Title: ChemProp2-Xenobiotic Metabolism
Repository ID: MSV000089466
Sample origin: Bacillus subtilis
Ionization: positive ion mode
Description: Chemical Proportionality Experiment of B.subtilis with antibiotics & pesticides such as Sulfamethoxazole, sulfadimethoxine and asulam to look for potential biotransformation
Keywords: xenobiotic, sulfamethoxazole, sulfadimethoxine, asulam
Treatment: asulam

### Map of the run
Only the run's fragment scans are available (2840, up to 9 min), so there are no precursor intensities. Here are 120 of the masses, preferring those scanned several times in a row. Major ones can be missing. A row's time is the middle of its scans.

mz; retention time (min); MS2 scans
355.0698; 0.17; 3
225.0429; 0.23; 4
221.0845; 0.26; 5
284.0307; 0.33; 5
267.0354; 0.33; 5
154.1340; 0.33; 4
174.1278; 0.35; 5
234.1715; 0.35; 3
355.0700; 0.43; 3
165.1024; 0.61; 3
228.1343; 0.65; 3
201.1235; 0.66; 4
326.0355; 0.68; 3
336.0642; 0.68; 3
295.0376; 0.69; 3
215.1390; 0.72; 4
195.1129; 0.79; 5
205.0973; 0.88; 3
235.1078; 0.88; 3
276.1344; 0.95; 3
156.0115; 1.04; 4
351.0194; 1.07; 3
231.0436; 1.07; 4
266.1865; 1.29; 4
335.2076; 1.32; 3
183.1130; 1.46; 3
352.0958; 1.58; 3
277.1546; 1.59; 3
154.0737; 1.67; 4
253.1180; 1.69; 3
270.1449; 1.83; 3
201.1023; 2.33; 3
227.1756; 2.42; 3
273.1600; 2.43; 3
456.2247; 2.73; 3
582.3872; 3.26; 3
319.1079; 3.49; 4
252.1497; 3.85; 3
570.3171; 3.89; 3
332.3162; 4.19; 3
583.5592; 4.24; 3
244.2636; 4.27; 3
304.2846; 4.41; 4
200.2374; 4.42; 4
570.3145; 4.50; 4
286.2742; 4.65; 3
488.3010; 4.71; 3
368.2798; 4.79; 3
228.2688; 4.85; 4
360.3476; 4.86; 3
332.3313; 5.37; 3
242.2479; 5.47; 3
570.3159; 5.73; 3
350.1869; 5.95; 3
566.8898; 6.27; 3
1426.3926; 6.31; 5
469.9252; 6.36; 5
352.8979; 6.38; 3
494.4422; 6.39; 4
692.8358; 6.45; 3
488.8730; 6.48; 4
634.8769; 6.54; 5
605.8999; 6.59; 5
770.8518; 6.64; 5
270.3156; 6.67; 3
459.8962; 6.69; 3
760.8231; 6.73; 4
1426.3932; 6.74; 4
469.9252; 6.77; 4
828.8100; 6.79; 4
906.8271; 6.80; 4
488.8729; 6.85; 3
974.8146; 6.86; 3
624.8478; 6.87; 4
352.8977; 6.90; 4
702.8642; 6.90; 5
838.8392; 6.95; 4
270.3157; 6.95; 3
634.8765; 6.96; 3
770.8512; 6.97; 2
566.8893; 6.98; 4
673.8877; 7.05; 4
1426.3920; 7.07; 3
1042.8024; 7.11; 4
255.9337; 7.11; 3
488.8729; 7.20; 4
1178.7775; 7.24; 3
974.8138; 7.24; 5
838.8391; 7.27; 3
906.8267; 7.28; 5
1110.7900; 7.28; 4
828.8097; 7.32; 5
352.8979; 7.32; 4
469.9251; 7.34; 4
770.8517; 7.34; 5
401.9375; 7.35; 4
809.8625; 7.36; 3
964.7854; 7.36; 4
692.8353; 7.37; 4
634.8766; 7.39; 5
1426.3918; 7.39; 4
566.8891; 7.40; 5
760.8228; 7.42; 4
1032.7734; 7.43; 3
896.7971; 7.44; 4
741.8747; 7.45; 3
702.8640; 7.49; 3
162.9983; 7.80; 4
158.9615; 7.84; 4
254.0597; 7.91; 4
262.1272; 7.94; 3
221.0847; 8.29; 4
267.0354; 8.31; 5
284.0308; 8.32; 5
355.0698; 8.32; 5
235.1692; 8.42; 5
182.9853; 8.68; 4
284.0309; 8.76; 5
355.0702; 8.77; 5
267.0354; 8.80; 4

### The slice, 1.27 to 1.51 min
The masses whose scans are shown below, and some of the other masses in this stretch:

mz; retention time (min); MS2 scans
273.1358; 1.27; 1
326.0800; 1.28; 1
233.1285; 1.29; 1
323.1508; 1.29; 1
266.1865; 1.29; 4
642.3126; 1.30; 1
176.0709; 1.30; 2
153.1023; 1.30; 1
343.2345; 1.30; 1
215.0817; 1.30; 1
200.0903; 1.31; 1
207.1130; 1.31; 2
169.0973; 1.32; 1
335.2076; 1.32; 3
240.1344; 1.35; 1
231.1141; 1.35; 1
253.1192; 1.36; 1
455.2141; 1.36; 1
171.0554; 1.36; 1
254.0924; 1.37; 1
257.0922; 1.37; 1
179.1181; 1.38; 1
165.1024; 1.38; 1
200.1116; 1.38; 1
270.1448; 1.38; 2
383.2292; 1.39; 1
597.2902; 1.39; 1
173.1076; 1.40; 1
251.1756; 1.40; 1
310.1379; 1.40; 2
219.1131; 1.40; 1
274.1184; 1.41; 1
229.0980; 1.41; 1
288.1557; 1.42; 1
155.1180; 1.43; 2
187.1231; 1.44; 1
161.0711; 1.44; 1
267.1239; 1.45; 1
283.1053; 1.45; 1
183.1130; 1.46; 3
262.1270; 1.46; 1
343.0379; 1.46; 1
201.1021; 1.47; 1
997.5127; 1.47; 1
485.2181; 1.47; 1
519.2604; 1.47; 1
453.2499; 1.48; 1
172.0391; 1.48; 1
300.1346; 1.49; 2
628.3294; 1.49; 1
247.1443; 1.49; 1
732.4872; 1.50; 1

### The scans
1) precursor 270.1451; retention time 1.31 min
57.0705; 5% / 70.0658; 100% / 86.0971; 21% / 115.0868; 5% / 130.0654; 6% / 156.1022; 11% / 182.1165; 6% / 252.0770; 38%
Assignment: Tentative composition C12H20N3O4+. Confidence 0.51.
Fragment ions:
156.1022 C8H14NO2+
130.0654 C9H8N+
115.0868 C5H11N2O+
86.0971 C5H12N+
70.0658 C4H8N+
57.0705 C4H9+

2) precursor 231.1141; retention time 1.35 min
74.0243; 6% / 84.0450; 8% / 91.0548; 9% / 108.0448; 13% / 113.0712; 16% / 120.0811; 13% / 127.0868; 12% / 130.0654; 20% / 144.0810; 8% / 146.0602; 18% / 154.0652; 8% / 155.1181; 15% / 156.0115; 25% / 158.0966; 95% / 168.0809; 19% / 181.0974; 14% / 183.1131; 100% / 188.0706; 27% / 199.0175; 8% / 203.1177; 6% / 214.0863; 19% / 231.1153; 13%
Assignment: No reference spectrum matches. No confident formula. Low-mass fragments fit 158.0966 C11H12N+, 155.1181 C8H15N2O+, 144.0810 C10H10N+, 130.0654 C9H8N+, 120.0811 C8H10N+, 113.0712 C5H9N2O+, 108.0448 C6H6NO+, 91.0548 C7H7+, 84.0450 C4H6NO+. Often a marker: 130.0654 (indole methylene); isomers are possible.

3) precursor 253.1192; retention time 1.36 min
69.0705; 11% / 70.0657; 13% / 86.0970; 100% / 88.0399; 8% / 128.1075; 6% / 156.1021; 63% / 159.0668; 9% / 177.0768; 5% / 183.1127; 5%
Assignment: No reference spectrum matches. No confident formula. Low-mass fragments fit 159.0668 C8H7N4+, 156.1021 C8H14NO2+, 128.1075 C7H14NO+, 88.0399 C3H6NO2+, 86.0970 C5H12N+, 70.0657 C4H8N+. Often a marker: 86.0970 (leucine or isoleucine immonium); isomers are possible.

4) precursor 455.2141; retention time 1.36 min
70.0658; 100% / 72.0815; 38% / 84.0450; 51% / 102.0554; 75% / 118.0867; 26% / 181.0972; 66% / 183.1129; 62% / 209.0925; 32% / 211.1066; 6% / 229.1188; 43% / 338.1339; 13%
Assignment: C20H31N4O8+; most likely C20H30N4O8 as [M+H]+. No structure assigned. Confidence 0.87. Class: Polypeptides.
Candidates for C20H32N4O9 [M+H-H2O]+, with the chance of each:
10% CC(C)C(NC(=O)C(CCC(=O)O)NC(=O)C1CCCN1C(=O)C(N)CCC(=O)O)C(=O)O (in silico)
90% not listed
Fragment ions:
229.1188 C10H17N2O4+
209.0925 C10H13N2O3+
183.1129 C9H15N2O2+
181.0972 C9H13N2O2+
118.0867 C5H12NO2+
102.0554 C4H8NO2+
84.0450 C4H6NO+
72.0815 C4H10N+
70.0658 C4H8N+

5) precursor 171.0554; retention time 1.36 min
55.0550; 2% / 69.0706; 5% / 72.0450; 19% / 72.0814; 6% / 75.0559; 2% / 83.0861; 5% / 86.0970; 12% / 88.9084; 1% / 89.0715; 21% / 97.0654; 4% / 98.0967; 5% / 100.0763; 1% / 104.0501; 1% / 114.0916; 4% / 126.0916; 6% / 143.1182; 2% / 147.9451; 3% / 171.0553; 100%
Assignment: Ion formula C10H7N2O+; adduct and structure open. Another ion of the same compound would help confirm this.

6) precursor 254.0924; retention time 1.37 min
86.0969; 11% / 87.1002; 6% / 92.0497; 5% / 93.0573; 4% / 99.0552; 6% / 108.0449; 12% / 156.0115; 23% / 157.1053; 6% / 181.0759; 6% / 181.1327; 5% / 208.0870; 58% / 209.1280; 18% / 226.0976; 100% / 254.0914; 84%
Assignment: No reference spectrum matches. Formula candidates: C14H12N3O2+, score 0.94. Top candidate: [M+H]+ of C14H11N3O2. Under C14H12N3O2+: assigned ions: 226.0976 C13H12N3O+, 208.0870 C13H10N3+, 181.0759 C12H9N2+, 108.0449 C6H6NO+, 99.0552 C4H7N2O+, 92.0497 C6H6N+. Mass differences fit CO to 226.0976, CH2O2 to 208.0870.

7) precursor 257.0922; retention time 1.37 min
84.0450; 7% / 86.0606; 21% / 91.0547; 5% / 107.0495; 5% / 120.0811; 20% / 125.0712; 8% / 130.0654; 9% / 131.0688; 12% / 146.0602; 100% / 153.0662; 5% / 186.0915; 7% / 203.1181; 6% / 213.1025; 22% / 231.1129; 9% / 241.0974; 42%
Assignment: Tentative composition C14H13N2O3+. Confidence 0.56.
Fragment ions:
213.1025 C13H13N2O+ (loss of CO2)
186.0915 C12H12NO+ (loss of C2HNO2)
153.0662 C7H9N2O2+
146.0602 C9H8NO+
130.0654 C9H8N+
125.0712 C6H9N2O+
120.0811 C8H10N+
107.0495 C7H7O+
91.0547 C7H7+
86.0606 C4H8NO+
84.0450 C4H6NO+

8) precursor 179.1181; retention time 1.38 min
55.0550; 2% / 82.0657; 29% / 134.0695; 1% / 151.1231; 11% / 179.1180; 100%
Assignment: Ion formula C10H15N2O+; adduct and structure open. Confidence 0.99.
Fragment ions:
179.1180 C10H15N2O+ precursor
151.1231 C9H15N2+ (loss of CO)
82.0657 C5H8N+ (loss of C5H7NO)
55.0550 C4H7+

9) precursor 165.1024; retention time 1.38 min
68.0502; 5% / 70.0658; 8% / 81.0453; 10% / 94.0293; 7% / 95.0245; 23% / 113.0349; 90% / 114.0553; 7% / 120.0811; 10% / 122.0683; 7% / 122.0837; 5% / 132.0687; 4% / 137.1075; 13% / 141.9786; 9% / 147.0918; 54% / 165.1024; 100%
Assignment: Ion formula C9H13N2O+; adduct and structure open. Confidence 0.93.
Fragment ions:
165.1024 C9H13N2O+ precursor
147.0918 C9H11N2+ (loss of H2O)
137.1075 C8H13N2+ (loss of CO)
120.0811 C8H10N+ (loss of CH3NO)
95.0245 C4H3N2O+ (loss of C5H10)
94.0293 C5H4NO+ (loss of C4H9N)
81.0453 C4H5N2+ (loss of C5H8O)
70.0658 C4H8N+ (loss of C5H5NO)
68.0502 C4H6N+ (loss of C5H7NO)

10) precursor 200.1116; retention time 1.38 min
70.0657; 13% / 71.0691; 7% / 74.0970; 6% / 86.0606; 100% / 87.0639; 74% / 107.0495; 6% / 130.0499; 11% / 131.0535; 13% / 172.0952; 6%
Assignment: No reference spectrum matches. No confident formula. Low-mass fragments fit 86.0606 C4H8NO+, 74.0970 C4H12N+, 70.0657 C4H8N+.

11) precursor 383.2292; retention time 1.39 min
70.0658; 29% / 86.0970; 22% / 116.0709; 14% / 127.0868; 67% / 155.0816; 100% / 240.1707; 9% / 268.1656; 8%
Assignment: C18H31N4O5+; most likely C18H30N4O5 as [M+H]+. No structure assigned. Confidence 0.97. Class: Polypeptides.
Candidates for C18H30N4O5 [M+H]+, with the chance of each:
21% CCC(C)C(NC(=O)C1CCCN1C(=O)CN)C(=O)N1CCCC1C(=O)O
8% CC(C)CC(NC(=O)C1CCCN1C(=O)CN)C(=O)N1CCCC1C(=O)O (in silico)
71% not listed
Fragment ions:
268.1656 C13H22N3O3+
240.1707 C12H22N3O2+
155.0816 C7H11N2O2+
127.0868 C6H11N2O+
116.0709 C5H10NO2+
86.0970 C5H12N+
70.0658 C4H8N+

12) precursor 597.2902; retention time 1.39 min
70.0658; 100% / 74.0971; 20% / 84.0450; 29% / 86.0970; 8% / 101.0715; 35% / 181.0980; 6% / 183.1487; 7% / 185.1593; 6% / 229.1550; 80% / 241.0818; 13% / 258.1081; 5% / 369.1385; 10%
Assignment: C26H41N6O10+; most likely C26H40N6O10 as [M+H]+. No structure assigned. Confidence 0.81.
Fragment ions:
241.0818 C10H13N2O5+
229.1550 C11H21N2O3+
183.1487 C10H19N2O+
181.0980 C9H13N2O2+
101.0715 C4H9N2O+
86.0970 C5H12N+
84.0450 C4H6NO+
74.0971 C4H12N+
70.0658 C4H8N+

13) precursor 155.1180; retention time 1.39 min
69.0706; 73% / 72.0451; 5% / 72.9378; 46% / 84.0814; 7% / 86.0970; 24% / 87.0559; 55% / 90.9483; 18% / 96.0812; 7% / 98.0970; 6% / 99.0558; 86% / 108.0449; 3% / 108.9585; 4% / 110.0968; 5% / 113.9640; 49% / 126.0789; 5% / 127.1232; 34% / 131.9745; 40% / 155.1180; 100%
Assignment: C8H15N2O+; most likely C8H14N2O as [M+H]+. No structure assigned. Confidence 0.72.
Fragment ions:
155.1180 C8H15N2O+ precursor
127.1232 C7H15N2+ (loss of CO)
110.0968 C7H12N+ (loss of CH3NO)
99.0558 C4H7N2O+ (loss of C4H8)
98.0970 C6H12N+ (loss of C2H3NO)
96.0812 C6H10N+ (loss of C2H5NO)
87.0559 C3H7N2O+ (loss of C5H8)
86.0970 C5H12N+ (loss of C3H3NO)
84.0814 C5H10N+ (loss of C3H5NO)
72.0451 C3H6NO+ (loss of C5H9N)
69.0706 C5H9+ (loss of C3H6N2O)

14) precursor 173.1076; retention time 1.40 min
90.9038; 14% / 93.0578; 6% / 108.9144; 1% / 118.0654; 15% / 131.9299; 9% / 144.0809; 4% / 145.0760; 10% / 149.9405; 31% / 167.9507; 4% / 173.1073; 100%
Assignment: Ion formula C11H13N2+; adduct and structure open.

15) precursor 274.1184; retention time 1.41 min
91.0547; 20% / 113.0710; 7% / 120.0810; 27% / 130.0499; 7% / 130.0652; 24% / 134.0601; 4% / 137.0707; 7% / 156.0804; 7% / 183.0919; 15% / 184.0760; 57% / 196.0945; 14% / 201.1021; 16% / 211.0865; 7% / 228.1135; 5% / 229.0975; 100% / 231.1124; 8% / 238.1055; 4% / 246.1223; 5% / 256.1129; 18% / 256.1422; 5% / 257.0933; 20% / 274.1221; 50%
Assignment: Likely metal adduct ion. Confidence 0.50.

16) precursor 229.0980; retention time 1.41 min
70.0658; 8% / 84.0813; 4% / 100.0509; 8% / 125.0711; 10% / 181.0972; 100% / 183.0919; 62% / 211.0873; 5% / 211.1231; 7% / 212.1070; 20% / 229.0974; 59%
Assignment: C13H13N2O2+; most likely C13H12N2O2 as [M+H]+. No structure assigned.

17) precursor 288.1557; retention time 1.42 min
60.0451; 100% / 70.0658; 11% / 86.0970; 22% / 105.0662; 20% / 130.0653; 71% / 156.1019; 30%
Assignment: C12H22N3O5+; most likely C12H21N3O5 as [M+H]+. No structure assigned. Confidence 0.82. Class: Carboxylic acids and derivatives. Another ion of the same compound would help confirm this.
Fragment ions:
156.1019 C8H14NO2+
130.0653 C9H8N+
105.0662 C3H9N2O2+
86.0970 C5H12N+
70.0658 C4H8N+
60.0451 C2H6NO+

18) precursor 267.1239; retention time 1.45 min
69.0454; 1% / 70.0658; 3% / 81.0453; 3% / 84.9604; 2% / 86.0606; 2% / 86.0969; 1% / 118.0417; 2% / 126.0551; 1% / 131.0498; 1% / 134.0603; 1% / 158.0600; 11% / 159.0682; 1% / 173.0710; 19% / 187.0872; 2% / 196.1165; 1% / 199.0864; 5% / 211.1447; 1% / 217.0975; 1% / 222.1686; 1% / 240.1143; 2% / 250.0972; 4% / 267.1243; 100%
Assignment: Ion formula C15H15N4O+; adduct and structure open. Confidence 0.94.
Candidates for C15H14N4O [M+H]+, with the chance of each:
18% 2-[2-(1H-imidazol-5-yl)ethyliminomethyl]quinolin-8-ol, Oc1cccc2ccc(C=NCCc3cnc[nH]3)nc12
82% not listed
Fragment ions:
267.1243 C15H15N4O+ precursor
250.0972 C15H12N3O+ (loss of NH3)
240.1143 C14H14N3O+ (loss of HCN)
199.0864 C12H11N2O+ (loss of C3H4N2)
187.0872 C11H11N2O+ (loss of C4H4N2)
173.0710 C10H9N2O+ (loss of C5H6N2)
158.0600 C10H8NO+
134.0603 C8H8NO+
131.0498 C9H7O+
86.0606 C4H8NO+
81.0453 C4H5N2+
70.0658 C4H8N+
69.0454 C3H5N2+

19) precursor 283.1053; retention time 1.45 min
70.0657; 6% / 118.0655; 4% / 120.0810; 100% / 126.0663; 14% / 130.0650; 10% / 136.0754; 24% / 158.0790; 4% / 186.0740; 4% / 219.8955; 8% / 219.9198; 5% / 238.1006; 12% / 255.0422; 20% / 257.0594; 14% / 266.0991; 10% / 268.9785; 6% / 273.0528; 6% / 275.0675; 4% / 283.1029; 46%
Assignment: [M+Na]+ of C14H16N2O3; probably cyclo(tyrosyl-prolyl), O=C1NC(Cc2ccc(O)cc2)C(=O)N2CCCC12 or a near isomer. Confidence 0.87. Class: Carboxylic acids and derivatives. Another ion of the same compound would help confirm this.
Fragment ions:
283.1029 C14H16N2NaO3+ precursor
136.0754 C8H10NO+
130.0650 C9H8N+
120.0810 C8H10N+
118.0655 C8H8N+
70.0657 C4H8N+

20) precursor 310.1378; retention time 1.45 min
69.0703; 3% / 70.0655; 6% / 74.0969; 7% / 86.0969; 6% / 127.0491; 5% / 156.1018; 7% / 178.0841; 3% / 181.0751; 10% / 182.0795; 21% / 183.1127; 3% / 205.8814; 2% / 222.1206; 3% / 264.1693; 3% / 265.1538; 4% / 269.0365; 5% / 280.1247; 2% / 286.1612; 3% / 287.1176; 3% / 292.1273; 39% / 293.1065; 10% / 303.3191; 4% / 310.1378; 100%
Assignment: Elutes with scan 17, and the two masses fit one molecule, C12H21N3O5, as [M+H]+ there and [M+Na]+ here. So this ion is probably C12H21N3NaO5+.
Fragment ions:
310.1378 C12H21N3NaO5+ precursor
292.1273 C12H19N3NaO4+ (loss of H2O)
183.1127 C9H15N2O2+
182.0795 C7H13NNaO3+
178.0841 C8H13NNaO2+
156.1018 C8H14NO2+
86.0969 C5H12N+
74.0969 C4H12N+
70.0655 C4H8N+
69.0703 C5H9+

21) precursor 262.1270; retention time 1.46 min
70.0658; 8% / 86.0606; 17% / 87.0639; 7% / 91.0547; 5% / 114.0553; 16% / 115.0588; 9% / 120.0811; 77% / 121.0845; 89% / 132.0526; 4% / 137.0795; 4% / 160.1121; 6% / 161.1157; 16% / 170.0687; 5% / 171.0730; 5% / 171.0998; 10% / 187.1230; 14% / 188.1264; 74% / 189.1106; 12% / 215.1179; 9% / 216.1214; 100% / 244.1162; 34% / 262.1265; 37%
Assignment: Tentative composition C14H17N2O3+. What was isolated is the M+1 isotope of that ion.

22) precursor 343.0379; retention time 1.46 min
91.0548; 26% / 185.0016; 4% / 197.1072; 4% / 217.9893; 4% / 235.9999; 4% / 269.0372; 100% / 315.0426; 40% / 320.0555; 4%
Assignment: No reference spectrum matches. No confident formula. Mass differences fit CO to 315.0426, C2H2O3 to 269.0372. Low-mass fragments fit 91.0548 C7H7+. Often a marker: 91.0548 (benzyl or tropylium); isomers are possible.

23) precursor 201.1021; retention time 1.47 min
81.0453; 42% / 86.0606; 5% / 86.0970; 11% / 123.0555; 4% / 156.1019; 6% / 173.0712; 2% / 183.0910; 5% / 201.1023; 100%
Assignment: C12H13N2O+; most likely C12H12N2O as [M+H]+. No structure assigned. Confidence 0.86.
Candidates for C12H12N2O [M+H]+, with the chance of each:
16% O=C(CCc1cnc[nH]1)c1ccccc1 (in silico)
84% not listed
Fragment ions:
201.1023 C12H13N2O+ precursor
173.0712 C10H9N2O+ (loss of C2H4)
123.0555 C6H7N2O+ (loss of C6H6)
86.0606 C4H8NO+
81.0453 C4H5N2+

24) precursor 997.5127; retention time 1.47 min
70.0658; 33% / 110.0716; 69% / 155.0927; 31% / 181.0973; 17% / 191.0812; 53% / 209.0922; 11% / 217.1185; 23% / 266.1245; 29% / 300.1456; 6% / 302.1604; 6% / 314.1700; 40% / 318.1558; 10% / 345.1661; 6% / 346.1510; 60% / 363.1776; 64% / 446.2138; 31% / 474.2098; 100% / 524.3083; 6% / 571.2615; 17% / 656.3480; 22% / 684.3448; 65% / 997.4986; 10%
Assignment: Tentative composition C46H69N12O13+. Confidence 0.57.
Fragment ions:
571.2615 C25H39N4O11+
446.2138 C19H32N3O9+
345.1661 C15H25N2O7+
302.1604 C14H24NO6+
217.1185 C9H17N2O4+
209.0922 C10H13N2O3+
191.0812 C10H11N2O2+
181.0973 C9H13N2O2+
155.0927 C6H11N4O+
110.0716 C5H8N3+
70.0658 C4H8N+

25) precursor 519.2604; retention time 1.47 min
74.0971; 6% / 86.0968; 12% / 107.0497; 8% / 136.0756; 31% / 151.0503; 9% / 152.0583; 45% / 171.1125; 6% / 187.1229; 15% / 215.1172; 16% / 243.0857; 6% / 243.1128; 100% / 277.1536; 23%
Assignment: Tentative composition C29H35N4O5+. Confidence 0.51.
Fragment ions:
243.1128 C14H15N2O2+
187.1229 C12H15N2+
171.1125 C8H15N2O2+
152.0583 C7H8N2O2+•
151.0503 C7H7N2O2+
136.0756 C8H10NO+
107.0497 C7H7O+
86.0968 C5H12N+
74.0971 C4H12N+

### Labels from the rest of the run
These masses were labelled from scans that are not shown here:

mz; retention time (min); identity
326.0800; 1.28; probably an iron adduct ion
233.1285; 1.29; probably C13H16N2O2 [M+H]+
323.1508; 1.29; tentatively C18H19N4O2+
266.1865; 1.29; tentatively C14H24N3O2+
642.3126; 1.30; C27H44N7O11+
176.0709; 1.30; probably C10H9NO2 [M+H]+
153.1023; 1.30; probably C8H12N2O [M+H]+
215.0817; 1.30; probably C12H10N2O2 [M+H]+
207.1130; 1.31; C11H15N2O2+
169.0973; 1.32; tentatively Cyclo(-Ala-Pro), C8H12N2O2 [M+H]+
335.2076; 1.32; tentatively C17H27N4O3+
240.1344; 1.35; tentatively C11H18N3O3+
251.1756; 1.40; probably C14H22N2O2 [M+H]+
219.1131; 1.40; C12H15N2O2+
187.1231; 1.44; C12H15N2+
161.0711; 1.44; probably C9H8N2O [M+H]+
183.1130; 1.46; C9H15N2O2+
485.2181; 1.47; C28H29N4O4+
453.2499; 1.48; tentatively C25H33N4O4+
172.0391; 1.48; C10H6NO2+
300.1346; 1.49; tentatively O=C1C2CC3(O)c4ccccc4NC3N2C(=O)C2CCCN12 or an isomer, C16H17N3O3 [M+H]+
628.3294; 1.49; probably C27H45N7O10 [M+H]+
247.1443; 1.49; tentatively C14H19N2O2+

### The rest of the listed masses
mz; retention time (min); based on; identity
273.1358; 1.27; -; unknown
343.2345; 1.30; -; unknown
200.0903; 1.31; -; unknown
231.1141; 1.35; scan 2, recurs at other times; unknown (perhaps background, or a peak's tail)
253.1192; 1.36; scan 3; unknown
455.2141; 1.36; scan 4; probably C20H30N4O8 [M+H]+
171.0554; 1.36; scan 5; probably C10H7N2O+
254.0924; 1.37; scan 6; unknown
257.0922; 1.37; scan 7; tentatively C14H13N2O3+
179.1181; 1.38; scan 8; C10H15N2O+
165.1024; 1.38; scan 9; C9H13N2O+
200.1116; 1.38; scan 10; unknown
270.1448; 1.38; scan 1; tentatively C12H20N3O4+
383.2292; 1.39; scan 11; probably C18H30N4O5 [M+H]+
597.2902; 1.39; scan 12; probably C26H40N6O10 [M+H]+
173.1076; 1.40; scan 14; probably C11H13N2+
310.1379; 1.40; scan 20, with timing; probably [M+Na]+ of the molecule that gives 288.1557 (C12H21N3O5)
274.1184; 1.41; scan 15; probably a metal adduct ion
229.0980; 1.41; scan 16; probably C13H12N2O2 [M+H]+
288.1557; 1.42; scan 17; probably C12H21N3O5 [M+H]+
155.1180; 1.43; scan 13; probably C8H14N2O [M+H]+
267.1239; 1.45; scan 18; C15H15N4O+
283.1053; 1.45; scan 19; likely cyclo(tyrosyl-prolyl) or an isomer, C14H16N2O3 [M+Na]+
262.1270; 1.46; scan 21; perhaps an isotope peak of C14H17N2O3+
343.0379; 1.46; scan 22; unknown
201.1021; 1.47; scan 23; probably C12H12N2O [M+H]+
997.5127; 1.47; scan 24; tentatively C46H69N12O13+
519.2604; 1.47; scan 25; tentatively C29H35N4O5+
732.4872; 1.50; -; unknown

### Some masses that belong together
- At 1.42 min, 2 masses probably come from one molecule, C12H21N3O5: 288.1557 [M+H]+ and 310.1379 [M+Na]+.